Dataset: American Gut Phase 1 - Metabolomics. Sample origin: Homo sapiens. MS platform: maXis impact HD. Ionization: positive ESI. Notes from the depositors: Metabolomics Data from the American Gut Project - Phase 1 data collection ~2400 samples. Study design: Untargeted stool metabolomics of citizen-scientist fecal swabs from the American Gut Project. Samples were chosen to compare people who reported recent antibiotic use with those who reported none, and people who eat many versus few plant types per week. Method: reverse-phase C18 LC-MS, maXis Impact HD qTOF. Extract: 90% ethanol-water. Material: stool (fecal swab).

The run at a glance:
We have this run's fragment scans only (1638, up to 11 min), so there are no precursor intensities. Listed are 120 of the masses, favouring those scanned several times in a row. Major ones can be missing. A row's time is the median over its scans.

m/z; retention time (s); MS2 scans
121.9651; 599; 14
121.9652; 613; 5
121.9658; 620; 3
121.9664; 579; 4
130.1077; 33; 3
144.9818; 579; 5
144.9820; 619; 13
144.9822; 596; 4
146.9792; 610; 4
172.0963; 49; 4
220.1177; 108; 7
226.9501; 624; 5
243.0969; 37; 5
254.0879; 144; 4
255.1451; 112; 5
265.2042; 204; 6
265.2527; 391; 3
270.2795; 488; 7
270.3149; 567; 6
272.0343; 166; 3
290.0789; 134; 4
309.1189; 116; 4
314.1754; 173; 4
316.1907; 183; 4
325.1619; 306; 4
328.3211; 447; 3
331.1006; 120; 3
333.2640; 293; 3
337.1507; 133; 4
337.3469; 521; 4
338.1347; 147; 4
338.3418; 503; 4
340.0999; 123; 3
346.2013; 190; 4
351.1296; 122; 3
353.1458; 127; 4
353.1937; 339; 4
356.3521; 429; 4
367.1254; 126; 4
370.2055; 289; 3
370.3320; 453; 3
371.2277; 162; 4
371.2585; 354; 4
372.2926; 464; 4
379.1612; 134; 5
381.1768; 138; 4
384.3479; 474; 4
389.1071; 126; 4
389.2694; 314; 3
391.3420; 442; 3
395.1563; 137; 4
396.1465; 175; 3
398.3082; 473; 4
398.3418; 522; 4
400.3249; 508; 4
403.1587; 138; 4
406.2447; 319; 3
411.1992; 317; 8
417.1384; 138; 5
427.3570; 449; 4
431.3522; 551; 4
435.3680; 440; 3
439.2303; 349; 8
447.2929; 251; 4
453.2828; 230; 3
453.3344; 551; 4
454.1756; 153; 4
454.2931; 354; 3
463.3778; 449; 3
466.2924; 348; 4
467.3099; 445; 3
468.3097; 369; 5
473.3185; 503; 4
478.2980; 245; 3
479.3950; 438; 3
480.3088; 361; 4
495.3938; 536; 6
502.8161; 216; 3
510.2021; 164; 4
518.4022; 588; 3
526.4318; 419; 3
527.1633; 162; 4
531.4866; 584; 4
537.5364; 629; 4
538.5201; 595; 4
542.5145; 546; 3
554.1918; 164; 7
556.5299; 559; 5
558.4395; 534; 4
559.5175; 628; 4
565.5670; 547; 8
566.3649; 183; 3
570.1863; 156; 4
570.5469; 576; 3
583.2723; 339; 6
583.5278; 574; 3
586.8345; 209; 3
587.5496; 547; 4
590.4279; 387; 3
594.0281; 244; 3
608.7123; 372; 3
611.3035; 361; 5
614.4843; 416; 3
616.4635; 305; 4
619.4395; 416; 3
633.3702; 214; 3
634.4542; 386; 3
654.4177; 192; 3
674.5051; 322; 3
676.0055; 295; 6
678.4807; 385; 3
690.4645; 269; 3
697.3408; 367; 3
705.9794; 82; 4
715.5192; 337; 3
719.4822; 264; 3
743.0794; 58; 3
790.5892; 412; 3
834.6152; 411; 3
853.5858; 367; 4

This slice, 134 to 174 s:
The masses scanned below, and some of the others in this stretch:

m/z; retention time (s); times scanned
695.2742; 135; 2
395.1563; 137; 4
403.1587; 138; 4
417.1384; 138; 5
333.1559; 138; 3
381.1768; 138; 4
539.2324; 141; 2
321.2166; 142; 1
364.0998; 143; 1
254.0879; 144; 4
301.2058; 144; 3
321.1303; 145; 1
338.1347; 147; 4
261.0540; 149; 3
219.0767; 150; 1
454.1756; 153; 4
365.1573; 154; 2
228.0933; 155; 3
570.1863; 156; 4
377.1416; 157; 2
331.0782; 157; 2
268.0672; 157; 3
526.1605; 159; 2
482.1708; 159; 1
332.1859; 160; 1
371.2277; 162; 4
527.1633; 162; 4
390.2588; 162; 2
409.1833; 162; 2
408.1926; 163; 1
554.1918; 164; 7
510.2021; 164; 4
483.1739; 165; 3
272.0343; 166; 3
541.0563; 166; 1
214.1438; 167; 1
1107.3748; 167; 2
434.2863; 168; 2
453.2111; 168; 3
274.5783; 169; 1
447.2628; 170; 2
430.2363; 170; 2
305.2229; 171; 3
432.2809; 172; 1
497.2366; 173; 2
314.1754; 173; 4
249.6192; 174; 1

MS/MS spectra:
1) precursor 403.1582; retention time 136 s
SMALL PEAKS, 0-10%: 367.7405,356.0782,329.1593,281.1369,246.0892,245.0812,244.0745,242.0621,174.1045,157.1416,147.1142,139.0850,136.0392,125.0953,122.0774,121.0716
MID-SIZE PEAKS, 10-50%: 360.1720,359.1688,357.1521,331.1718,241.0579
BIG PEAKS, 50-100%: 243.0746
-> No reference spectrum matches. No formula scored well. Mass differences fit CO2 to 359.1688, CH2O2 to 357.1521.

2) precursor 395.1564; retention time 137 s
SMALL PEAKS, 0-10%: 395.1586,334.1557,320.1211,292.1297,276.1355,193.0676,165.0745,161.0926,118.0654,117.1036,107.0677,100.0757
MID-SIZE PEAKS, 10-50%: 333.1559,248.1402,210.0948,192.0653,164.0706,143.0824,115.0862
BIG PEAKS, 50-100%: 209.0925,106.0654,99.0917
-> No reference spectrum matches. Candidate ion formulas, none certain: C17H23N4O7+ 0.21. Small ions: 115.0862 C5H11N2O+, 106.0654 C7H8N+, 100.0757 C5H10NO+, 99.0917 C5H11N2+.

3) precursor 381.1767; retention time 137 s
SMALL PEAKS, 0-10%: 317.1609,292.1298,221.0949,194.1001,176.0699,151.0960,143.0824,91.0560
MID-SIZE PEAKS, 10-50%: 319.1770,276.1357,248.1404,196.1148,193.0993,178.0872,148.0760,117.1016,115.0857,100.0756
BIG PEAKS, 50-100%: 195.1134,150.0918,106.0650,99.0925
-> C17H25N4O6+; most likely C17H24N4O6 as [M+H]+. No structure assigned. This scan alone may not settle the call. Confidence 0.91.
Structure candidates for C17H24N4O6 [M+H]+, most likely first:
  O=C1CCC(C(=O)NCC(=O)N2CCCC2C(=O)N2CCCC2C(=O)O)N1 (in silico), p=17%
  none of these, p=83%
Peaks:
  319.1770 C16H23N4O3+ (loss of CH2O3)
  317.1609 C16H21N4O3+ (loss of CH2O2 + H2O)
  195.1134 C10H15N2O2+
  176.0699 C10H10NO2+
  150.0918 C9H12NO+
  148.0760 C9H10NO+
  117.1016 C5H13N2O+
  115.0857 C5H11N2O+
  106.0650 C7H8N+
  100.0756 C5H10NO+
  99.0925 C5H11N2+

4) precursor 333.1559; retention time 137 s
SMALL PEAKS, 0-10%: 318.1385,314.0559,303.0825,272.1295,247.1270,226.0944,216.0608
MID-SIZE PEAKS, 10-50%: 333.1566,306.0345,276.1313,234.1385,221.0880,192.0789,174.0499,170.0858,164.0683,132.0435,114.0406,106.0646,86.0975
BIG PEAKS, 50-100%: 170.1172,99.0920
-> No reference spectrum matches. No formula scored well. Small ions: 106.0646 C7H8N+, 99.0920 C5H11N2+.

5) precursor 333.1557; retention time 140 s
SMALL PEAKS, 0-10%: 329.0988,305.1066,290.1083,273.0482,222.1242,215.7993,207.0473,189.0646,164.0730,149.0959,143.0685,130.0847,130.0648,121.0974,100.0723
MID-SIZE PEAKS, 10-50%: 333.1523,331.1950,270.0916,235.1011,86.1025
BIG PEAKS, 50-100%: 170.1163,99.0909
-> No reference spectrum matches. Candidate ion formulas, none certain: C16H21N4O4+ 0.14. Small ions: 130.0648 C9H8N+, 99.0909 C5H11N2+.

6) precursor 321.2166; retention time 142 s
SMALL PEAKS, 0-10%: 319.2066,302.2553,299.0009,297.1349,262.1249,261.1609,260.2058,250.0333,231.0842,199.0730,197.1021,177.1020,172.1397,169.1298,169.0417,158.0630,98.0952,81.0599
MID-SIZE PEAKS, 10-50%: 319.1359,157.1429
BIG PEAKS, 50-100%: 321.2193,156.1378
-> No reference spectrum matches. Candidate ion formulas, none certain: C18H29N2O3+ 0.37.

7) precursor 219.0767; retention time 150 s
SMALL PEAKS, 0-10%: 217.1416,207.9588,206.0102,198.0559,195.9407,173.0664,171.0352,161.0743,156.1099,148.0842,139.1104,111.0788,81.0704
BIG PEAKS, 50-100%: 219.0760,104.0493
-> Tentative composition C11H11N2O3+. Confidence 0.63.
Peaks:
  219.0760 C11H11N2O3+ (precursor)
  104.0493 C7H6N+

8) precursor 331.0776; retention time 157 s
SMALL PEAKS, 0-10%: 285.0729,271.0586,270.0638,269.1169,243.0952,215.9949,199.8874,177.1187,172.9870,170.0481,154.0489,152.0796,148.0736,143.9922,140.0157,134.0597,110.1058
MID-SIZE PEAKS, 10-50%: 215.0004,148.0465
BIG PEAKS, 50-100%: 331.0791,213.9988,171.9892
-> C13H19N2O4S2+; most likely C13H18N2O4S2 as [M+H]+. No structure assigned. Confidence 0.92. Class: Carboxylic acids and derivatives.
Peaks:
  331.0791 C13H19N2O4S2+ (precursor)
  285.0729 C12H17N2O2S2+ (loss of CH2O2)
  213.9988 C8H8NO2S2+
  171.9892 C6H6NOS2+
  170.0481 C4H12NO4S+
  154.0489 C7H8NO3+
  140.0157 C6H6NOS+
  134.0597 C8H8NO+

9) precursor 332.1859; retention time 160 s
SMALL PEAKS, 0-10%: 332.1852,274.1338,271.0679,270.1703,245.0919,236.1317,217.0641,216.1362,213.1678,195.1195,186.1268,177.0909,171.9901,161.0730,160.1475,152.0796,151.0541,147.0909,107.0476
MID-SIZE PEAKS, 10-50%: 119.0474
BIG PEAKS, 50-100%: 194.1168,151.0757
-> The ion is C19H26NO4+. Confidence 0.92.
Peaks:
  332.1852 C19H26NO4+ (precursor)
  194.1168 C11H16NO2+
  186.1268 C13H16N+
  177.0909 C11H13O2+
  151.0757 C9H11O2+
  151.0541 C12H7+

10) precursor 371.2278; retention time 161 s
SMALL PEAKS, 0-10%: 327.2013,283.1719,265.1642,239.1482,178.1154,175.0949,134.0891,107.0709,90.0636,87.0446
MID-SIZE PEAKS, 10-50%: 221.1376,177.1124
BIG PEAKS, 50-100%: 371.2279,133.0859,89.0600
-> The ion is C16H35O9+. Confidence 0.99.
Peaks:
  371.2279 C16H35O9+ (precursor)
  327.2013 C14H31O8+ (loss of C2H4O)
  265.1642 C12H25O6+
  239.1482 C10H23O6+
  221.1376 C10H21O5+
  89.0600 C4H9O2+

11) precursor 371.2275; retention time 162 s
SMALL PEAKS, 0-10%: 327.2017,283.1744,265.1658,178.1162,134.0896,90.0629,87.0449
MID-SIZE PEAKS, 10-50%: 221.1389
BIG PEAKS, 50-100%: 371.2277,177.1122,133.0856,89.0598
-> The ion is C16H35O9+. Confidence 0.99.
Peaks:
  371.2277 C16H35O9+ (precursor)
  327.2017 C14H31O8+ (loss of C2H4O)
  283.1744 C12H27O7+ (loss of C4H8O2)
  221.1389 C10H21O5+
  89.0598 C4H9O2+

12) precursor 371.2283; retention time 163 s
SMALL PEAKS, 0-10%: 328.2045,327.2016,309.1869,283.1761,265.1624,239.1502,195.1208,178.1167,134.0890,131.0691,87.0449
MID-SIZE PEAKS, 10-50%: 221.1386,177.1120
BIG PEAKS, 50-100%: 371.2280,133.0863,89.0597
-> The ion is C16H35O9+. Confidence 0.99. Class: Organooxygen compounds.
Peaks:
  371.2280 C16H35O9+ (precursor)
  327.2016 C14H31O8+ (loss of C2H4O)
  283.1761 C12H27O7+ (loss of C4H8O2)
  265.1624 C12H25O6+
  221.1386 C10H21O5+
  89.0597 C4H9O2+

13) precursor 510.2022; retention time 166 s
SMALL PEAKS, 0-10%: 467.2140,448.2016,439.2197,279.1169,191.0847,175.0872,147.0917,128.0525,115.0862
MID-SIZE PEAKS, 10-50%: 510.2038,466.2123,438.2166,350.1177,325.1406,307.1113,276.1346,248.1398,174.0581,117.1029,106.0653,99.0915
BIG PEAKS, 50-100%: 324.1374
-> Tentative composition C22H32N5O7S+. Confidence 0.56.
Peaks:
  510.2038 C22H32N5O7S+ (precursor)
  466.2123 C21H32N5O5S+ (loss of CO2)
  448.2016 C21H30N5O4S+ (loss of CH2O3)
  438.2166 C20H32N5O4S+ (loss of C2O3)
  324.1374 C15H22N3O3S+
  307.1113 C15H19N2O3S+
  276.1346 C14H18N3O3+
  248.1398 C13H18N3O2+
  175.0872 C10H11N2O+
  174.0581 C7H12NO2S+
  147.0917 C9H11N2+
  128.0525 C6H10NS+
  117.1029 C5H13N2O+
  115.0862 C5H11N2O+
  106.0653 C7H8N+
  99.0915 C5H11N2+

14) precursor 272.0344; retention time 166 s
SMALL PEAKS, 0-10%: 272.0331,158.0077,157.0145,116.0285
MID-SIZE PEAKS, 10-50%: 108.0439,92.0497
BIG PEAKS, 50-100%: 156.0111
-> [M+H]+ of C9H10N4O2S2; best candidate, uncertain: sulfamethizole, Cc1nnc(NS(=O)(=O)c2ccc(N)cc2)s1. What was isolated is the M+1 isotope of that ion. Confidence 0.69.

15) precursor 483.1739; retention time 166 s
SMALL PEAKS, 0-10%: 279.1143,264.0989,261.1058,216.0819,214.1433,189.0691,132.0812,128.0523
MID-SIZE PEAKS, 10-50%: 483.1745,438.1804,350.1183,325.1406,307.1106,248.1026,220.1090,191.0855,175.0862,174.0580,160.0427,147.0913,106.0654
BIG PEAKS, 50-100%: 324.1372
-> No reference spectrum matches. No formula scored well. Small ions: 147.0913 C9H11N2+, 132.0812 C9H10N+, 106.0654 C7H8N+.

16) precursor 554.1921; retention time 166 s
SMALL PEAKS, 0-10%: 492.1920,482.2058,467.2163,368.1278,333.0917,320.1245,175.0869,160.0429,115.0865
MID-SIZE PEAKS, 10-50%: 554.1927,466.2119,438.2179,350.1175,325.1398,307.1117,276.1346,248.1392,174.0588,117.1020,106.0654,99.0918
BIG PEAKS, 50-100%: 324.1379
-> C23H32N5O9S+; most likely C23H31N5O9S as [M+H]+. No structure assigned. Confidence 0.81. Class: Carboxylic acids and derivatives.
Structure candidates for C23H31N5O9S [M+H]+, most likely first:
  CCN(CCNC(=O)NC(C(=O)NC(C(=O)O)C1NC(C(=O)O)C(C)(C)S1)c1ccccc1)C(=O)C(=O)O, p=28%
  none of these, p=72%
Peaks:
  554.1927 C23H32N5O9S+ (precursor)
  492.1920 C22H30N5O6S+ (loss of CH2O3)
  482.2058 C21H32N5O6S+ (loss of C2O3)
  466.2119 C21H32N5O5S+ (loss of C2O4)
  438.2179 C20H32N5O4S+
  368.1278 C16H22N3O5S+
  276.1346 C14H18N3O3+
  248.1392 C13H18N3O2+
  175.0869 C10H11N2O+
  174.0588 C7H12NO2S+
  160.0429 C6H10NO2S+
  117.1020 C5H13N2O+
  115.0865 C5H11N2O+
  106.0654 C7H8N+
  99.0918 C5H11N2+

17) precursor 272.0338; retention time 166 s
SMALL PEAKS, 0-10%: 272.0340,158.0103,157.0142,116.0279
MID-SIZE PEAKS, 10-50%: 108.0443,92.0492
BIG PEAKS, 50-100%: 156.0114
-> [M+H]+ of C9H10N4O2S2; best candidate, uncertain: sulfamethizole, Cc1nnc(NS(=O)(=O)c2ccc(N)cc2)s1. What was isolated is the M+1 isotope of that ion. Confidence 0.61.

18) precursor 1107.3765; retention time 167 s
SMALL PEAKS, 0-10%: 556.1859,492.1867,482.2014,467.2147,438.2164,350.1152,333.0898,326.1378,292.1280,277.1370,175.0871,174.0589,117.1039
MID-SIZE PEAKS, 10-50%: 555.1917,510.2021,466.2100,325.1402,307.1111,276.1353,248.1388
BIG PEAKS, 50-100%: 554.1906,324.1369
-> Elutes with scan 16, and the two masses fit one molecule, C23H31N5O9S, as [M+H]+ there and [2M+H]+ here. That would make the ion C46H63N10O18S2+.
Peaks:
  175.0871 C10H11N2O+
  174.0589 C7H12NO2S+

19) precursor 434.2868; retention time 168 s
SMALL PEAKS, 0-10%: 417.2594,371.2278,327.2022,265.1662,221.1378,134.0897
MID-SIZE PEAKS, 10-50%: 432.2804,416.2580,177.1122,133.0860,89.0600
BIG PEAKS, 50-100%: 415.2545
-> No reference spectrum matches. No formula scored well. Small ions: 89.0600 C4H9O2+.

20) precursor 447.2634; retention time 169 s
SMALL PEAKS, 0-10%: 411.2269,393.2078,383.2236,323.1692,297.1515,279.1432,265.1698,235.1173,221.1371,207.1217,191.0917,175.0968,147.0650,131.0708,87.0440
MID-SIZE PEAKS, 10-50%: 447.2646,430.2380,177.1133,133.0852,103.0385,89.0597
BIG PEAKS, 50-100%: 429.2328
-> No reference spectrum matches. No formula scored well. Small ions: 103.0385 C4H7O3+, 89.0597 C4H9O2+.

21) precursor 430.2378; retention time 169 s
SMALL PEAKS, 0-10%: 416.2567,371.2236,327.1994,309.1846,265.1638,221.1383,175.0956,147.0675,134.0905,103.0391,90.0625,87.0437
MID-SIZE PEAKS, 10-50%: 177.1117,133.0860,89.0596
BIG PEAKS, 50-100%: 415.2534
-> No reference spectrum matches. No formula scored well. Small ions: 103.0391 C4H7O3+, 89.0596 C4H9O2+.

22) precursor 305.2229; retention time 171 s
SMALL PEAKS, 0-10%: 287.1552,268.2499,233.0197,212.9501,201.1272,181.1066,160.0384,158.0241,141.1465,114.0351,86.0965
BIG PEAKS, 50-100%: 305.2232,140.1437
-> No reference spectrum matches. Candidate ion formulas, none certain: C18H29N2O2+ 0.25. Small ions: 140.1437 C9H18N+.

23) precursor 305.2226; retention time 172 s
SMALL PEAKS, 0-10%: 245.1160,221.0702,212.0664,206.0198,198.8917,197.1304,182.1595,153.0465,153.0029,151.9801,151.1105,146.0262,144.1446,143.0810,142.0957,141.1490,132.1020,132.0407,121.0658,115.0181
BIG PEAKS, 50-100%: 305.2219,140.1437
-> Tentative composition C18H29N2O2+. Confidence 0.63.
Structure candidates for C18H28N2O2 [M+H]+, most likely first:
  CCCCN1CCCCC1C(=O)Nc1c(C)cc(O)cc1C, p=19%
  CCCCN1CCCCC1C(=O)Nc1ccc(CO)cc1C (in silico), p=3%
  CCCCN1CCCCC1C(=O)Nc1cc(O)c(C)cc1C (in silico), p=3%
  none of these, p=75%
Peaks:
  305.2219 C18H29N2O2+ (precursor)
  151.1105 C10H15O+
  140.1437 C9H18N+
  132.1020 C6H14NO2+

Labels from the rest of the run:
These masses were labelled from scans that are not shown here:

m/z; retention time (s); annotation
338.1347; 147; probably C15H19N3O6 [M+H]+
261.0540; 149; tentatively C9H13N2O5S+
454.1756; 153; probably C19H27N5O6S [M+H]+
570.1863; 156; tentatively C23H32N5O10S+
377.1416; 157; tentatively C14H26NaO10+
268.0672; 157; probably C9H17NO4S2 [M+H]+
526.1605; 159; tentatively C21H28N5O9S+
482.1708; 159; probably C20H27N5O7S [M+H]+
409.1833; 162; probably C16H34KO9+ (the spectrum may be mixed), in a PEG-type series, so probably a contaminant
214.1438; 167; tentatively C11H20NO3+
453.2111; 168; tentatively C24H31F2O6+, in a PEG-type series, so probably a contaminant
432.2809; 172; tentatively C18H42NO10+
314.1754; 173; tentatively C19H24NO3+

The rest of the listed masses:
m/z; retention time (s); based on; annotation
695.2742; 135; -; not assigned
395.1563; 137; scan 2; not assigned
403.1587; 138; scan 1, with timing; probably [M+Na]+ of the molecule that gives 381.1768 (C17H24N4O6)
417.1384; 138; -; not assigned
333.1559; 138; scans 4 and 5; not assigned
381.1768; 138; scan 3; probably C17H24N4O6 [M+H]+
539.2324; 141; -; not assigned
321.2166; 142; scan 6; not assigned
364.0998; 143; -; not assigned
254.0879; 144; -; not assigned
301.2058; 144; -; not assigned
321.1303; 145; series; likely an ethoxylated polymer, one of a series 44.026 Da apart in neutral mass
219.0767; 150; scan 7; tentatively C11H11N2O3+
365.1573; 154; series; likely an ethoxylated polymer, one of a series 44.026 Da apart in neutral mass
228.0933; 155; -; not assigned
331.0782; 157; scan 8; probably C13H18N2O4S2 [M+H]+
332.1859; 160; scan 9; C19H26NO4+
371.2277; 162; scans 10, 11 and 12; C16H35O9+
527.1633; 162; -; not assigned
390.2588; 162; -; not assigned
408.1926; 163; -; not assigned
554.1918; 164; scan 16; probably C23H31N5O9S [M+H]+
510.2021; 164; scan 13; tentatively C22H32N5O7S+
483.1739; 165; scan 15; not assigned
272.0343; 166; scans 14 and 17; perhaps an isotope peak of C9H11N4O2S2+
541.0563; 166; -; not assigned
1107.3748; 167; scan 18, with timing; probably [2M+H]+ of the molecule that gives 554.1918 (C23H31N5O9S)
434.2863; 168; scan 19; not assigned
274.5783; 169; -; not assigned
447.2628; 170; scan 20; not assigned
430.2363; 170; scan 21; not assigned
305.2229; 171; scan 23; tentatively C18H29N2O2+
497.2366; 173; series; likely an ethoxylated polymer, one of a series 44.026 Da apart in neutral mass
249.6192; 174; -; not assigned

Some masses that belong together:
- At 138 s, 2 masses probably come from one molecule, C17H24N4O6: 381.1768 [M+H]+ and 403.1587 [M+Na]+.
- At 164 s, 2 masses probably come from one molecule, C23H31N5O9S: 554.1918 [M+H]+ and 1107.3748 [2M+H]+.